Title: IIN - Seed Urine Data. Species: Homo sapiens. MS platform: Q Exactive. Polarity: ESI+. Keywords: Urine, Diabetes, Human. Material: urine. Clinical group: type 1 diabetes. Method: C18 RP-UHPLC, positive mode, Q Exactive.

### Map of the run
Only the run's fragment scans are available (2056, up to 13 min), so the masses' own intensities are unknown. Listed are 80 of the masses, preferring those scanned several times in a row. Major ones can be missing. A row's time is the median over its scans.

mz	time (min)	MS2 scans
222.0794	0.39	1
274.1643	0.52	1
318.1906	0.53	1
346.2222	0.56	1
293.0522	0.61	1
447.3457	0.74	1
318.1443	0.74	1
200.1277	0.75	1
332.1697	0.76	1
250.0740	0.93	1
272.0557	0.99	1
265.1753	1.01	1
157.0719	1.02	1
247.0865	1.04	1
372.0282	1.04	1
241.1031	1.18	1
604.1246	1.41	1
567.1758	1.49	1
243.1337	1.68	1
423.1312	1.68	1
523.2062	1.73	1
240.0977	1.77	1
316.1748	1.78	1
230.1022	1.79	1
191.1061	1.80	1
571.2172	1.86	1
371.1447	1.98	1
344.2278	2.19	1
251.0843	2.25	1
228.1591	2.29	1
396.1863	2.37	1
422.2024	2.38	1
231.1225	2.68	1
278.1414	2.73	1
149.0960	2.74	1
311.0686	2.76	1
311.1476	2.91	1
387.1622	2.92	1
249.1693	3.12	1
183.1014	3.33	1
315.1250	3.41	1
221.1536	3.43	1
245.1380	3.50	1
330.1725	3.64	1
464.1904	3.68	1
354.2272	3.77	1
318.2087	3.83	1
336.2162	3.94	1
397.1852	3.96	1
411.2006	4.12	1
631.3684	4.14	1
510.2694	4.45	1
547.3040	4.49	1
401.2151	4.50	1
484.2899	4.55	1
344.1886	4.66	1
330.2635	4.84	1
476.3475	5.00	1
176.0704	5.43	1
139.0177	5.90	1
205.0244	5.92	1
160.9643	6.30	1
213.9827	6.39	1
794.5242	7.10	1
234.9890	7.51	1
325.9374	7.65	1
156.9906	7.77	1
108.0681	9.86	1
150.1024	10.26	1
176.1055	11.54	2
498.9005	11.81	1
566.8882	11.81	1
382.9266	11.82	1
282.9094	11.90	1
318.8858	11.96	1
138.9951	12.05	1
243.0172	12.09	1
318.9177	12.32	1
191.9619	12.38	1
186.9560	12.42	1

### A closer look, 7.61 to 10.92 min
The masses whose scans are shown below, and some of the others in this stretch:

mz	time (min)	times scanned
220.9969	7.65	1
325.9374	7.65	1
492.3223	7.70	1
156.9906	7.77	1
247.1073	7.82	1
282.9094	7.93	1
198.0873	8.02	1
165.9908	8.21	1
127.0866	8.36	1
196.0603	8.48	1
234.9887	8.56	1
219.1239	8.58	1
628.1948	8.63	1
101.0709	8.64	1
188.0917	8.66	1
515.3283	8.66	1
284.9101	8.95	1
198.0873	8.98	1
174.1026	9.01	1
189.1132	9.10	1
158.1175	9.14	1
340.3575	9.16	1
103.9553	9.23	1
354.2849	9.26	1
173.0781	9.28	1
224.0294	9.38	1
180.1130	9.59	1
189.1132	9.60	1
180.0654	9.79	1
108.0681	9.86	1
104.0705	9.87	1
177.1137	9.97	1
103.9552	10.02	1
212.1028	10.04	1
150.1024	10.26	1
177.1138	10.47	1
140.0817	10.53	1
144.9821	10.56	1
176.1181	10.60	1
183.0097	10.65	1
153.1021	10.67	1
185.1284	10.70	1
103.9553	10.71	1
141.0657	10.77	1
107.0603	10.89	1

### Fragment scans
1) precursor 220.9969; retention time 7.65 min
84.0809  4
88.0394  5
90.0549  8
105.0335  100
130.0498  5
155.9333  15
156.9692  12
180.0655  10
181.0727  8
Fragments with one fitting formula: 88.0394 C3H6NO2+. No formula scored well. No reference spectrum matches.

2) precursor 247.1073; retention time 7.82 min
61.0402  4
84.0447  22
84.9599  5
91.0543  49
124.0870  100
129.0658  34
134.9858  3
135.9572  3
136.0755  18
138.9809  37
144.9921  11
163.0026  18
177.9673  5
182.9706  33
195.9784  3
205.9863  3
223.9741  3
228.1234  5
Composition C13H15N2O3+; not identified further.

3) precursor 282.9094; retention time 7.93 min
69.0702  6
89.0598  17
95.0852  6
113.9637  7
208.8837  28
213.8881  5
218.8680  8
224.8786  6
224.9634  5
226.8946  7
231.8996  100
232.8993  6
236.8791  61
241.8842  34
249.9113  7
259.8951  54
Likely inorganic or metal-containing ion. (p = 0.80)

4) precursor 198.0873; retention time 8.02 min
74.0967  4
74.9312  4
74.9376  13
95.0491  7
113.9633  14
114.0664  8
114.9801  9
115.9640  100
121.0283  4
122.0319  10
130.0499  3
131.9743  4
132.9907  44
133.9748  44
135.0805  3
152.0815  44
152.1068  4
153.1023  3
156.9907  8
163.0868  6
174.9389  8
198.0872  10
Ion formula probably C8H12N3O3+. The call may need more than this one scan. Much of the strong signal is not assigned to this ion.

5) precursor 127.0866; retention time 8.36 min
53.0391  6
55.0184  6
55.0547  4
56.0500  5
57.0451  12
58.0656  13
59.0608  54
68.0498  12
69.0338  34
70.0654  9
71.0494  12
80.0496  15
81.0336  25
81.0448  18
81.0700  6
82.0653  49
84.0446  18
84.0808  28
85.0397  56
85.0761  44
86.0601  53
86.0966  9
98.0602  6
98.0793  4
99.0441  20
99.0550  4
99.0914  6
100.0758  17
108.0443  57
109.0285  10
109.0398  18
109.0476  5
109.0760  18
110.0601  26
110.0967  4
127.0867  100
Composition C6H11N2O+; not identified further. (p = 0.99).
Peaks:
- 53.0391: C4H5+
- 55.0184: C3H3O+
- 55.0547: C4H7+
- 56.0500: C3H6N+
- 57.0451: C2H5N2+
- 58.0656: C3H8N+
- 59.0608: C2H7N2+
- 68.0498: C4H6N+
- 69.0338: C4H5O+
- 70.0654: C4H8N+
- 71.0494: C4H7O+
- 80.0496: C5H6N+
- 81.0336: C5H5O+
- 81.0448: C4H5N2+
- 82.0653: C5H8N+
- 84.0446: C4H6NO+
- 84.0808: C5H10N+
- 85.0397: C3H5N2O+
- 85.0761: C4H9N2+
- 86.0601: C4H8NO+
- 98.0602: C5H8NO+
- 99.0550: C4H7N2O+
- 99.0914: C5H11N2+
- 100.0758: C5H10NO+
- 109.0760: C6H9N2+
- 110.0601: C6H8NO+
- 127.0867: C6H11N2O+ precursor

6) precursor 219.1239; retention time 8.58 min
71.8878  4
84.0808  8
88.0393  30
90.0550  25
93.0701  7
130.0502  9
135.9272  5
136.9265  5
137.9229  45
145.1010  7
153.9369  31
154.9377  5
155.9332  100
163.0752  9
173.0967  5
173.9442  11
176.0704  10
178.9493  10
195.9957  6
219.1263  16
Fragments with one fitting formula: 145.1010 C11H13+, 84.0808 C5H10N+. No formula scored well. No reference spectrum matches.

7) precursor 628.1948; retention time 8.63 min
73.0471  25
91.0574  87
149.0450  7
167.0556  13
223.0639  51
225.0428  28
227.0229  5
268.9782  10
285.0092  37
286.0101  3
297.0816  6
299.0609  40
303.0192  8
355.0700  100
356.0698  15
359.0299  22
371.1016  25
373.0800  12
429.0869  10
Likely siloxane background ion. (p = 0.95)

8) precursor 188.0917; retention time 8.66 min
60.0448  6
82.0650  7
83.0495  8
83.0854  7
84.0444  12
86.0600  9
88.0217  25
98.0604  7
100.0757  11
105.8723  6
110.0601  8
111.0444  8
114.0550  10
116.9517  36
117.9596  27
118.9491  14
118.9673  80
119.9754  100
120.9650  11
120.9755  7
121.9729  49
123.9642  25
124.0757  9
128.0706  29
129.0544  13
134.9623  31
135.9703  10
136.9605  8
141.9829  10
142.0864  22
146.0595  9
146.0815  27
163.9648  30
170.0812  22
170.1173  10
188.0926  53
Ion formula probably C8H14NO4+. Much of the strong signal is not assigned to this ion.

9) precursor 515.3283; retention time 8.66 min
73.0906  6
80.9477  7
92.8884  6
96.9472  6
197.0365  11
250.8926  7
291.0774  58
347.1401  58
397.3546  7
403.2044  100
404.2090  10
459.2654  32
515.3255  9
Ion C31H48O4P+, likely [M+H]+ of C31H47O4P; structure open. (p = 0.81).
Peaks:
- 197.0365: C9H10O3P+
- 291.0774: C15H16O4P+
- 347.1401: C19H24O4P+
- 403.2044: C23H32O4P+
- 459.2654: C27H40O4P+
- 515.3255: C31H48O4P+ precursor

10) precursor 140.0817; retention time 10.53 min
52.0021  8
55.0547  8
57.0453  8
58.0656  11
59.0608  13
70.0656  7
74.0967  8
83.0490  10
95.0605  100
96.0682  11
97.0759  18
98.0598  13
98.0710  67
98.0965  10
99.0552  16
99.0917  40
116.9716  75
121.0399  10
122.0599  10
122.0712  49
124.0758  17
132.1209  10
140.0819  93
Ion C6H10N3O+, likely [M+H]+ of C6H9N3O; structure open. (p = 0.81).
Peaks:
- 55.0547: C4H7+
- 57.0453: C2H5N2+
- 58.0656: C3H8N+
- 59.0608: C2H7N2+
- 70.0656: C4H8N+
- 83.0490: C5H7O+
- 95.0605: C5H7N2+
- 97.0759: C5H9N2+
- 98.0598: C5H8NO+
- 98.0710: C4H8N3+
- 99.0552: C4H7N2O+
- 122.0712: C6H8N3+
- 140.0819: C6H10N3O+ precursor

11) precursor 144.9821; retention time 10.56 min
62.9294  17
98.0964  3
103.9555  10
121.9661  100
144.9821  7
Likely inorganic or metal-containing ion. (p = 0.80)

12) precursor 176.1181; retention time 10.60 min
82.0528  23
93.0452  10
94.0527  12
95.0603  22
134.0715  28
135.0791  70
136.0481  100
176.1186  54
Ion formula probably C10H14N3+. (p = 0.83).
Peaks:
- 93.0452: C5H5N2+
- 94.0527: C5H6N2+•
- 95.0603: C5H7N2+
- 134.0715: C7H8N3+
- 135.0791: C7H9N3+•
- 176.1186: C10H14N3+ precursor

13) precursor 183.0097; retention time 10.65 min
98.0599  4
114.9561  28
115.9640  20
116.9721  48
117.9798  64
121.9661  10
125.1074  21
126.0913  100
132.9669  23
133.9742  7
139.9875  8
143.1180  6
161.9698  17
Likely inorganic or metal-containing ion. (p = 0.80)

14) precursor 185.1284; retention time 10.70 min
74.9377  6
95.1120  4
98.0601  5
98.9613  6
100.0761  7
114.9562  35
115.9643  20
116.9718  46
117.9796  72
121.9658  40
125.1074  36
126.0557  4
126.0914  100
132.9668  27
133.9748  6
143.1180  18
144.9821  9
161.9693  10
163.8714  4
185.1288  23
Tentatively N-[3-(2-oxopyrrolidin-1-yl)propyl]acetamide, CC(=O)NCCCN1CCCC1=O (C9H16N2O2, [M+H]+). Much of the strong signal is not assigned to this ion.

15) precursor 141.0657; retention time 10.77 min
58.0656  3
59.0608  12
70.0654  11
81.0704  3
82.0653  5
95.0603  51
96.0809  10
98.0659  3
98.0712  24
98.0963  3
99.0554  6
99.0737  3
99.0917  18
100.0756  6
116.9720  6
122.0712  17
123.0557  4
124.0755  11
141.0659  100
Ion C6H9N2O2+, likely [M+H]+ of C6H8N2O2; structure open.

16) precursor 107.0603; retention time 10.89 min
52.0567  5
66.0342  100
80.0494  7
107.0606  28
Ion formula probably C6H7N2+. (p = 0.77).
Peaks:
- 66.0342: C4H4N+
- 80.0494: C5H6N+
- 107.0606: C6H7N2+ precursor

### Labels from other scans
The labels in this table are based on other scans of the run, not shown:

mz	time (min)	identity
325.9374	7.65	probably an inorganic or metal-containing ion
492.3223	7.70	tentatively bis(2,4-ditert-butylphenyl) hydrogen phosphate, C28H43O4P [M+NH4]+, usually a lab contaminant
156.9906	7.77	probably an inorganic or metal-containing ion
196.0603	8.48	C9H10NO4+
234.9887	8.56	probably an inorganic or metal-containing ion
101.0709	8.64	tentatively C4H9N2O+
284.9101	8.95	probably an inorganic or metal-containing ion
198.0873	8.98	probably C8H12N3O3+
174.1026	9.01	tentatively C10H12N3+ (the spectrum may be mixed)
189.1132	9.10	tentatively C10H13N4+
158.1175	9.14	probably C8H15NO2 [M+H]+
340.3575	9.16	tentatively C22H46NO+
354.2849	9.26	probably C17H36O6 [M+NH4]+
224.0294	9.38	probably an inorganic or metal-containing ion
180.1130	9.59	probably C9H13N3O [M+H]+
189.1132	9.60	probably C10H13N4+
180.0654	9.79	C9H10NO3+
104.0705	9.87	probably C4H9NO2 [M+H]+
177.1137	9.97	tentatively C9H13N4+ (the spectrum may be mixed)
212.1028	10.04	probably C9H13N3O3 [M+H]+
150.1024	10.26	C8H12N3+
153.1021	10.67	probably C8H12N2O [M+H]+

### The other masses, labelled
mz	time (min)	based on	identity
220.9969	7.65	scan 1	unlabelled
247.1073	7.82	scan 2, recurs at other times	probably C13H15N2O3+ (perhaps background, or a peak's tail)
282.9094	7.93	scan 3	probably an inorganic or metal-containing ion
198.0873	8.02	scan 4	tentatively C8H12N3O3+ (the spectrum may be mixed)
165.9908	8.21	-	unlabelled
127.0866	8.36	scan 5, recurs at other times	C6H11N2O+ (perhaps background, or a peak's tail)
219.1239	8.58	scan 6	unlabelled
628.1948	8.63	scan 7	probably a siloxane background ion
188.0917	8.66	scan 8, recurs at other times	tentatively C8H14NO4+ (the spectrum may be mixed) (perhaps background, or a peak's tail)
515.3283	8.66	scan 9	probably C31H47O4P [M+H]+
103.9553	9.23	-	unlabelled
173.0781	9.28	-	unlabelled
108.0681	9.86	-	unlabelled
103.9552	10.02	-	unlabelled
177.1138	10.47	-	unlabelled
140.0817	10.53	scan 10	probably C6H9N3O [M+H]+
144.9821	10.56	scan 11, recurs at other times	probably an inorganic or metal-containing ion (perhaps background, or a peak's tail)
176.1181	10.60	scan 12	tentatively C10H14N3+
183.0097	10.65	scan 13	probably an inorganic or metal-containing ion
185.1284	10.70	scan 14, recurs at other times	tentatively N-[3-(2-oxopyrrolidin-1-yl)propyl]acetamide, C9H16N2O2 [M+H]+ (the spectrum may be mixed) (perhaps background, or a peak's tail)
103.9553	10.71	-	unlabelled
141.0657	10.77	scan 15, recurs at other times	probably C6H8N2O2 [M+H]+ (perhaps background, or a peak's tail)
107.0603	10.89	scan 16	tentatively C6H7N2+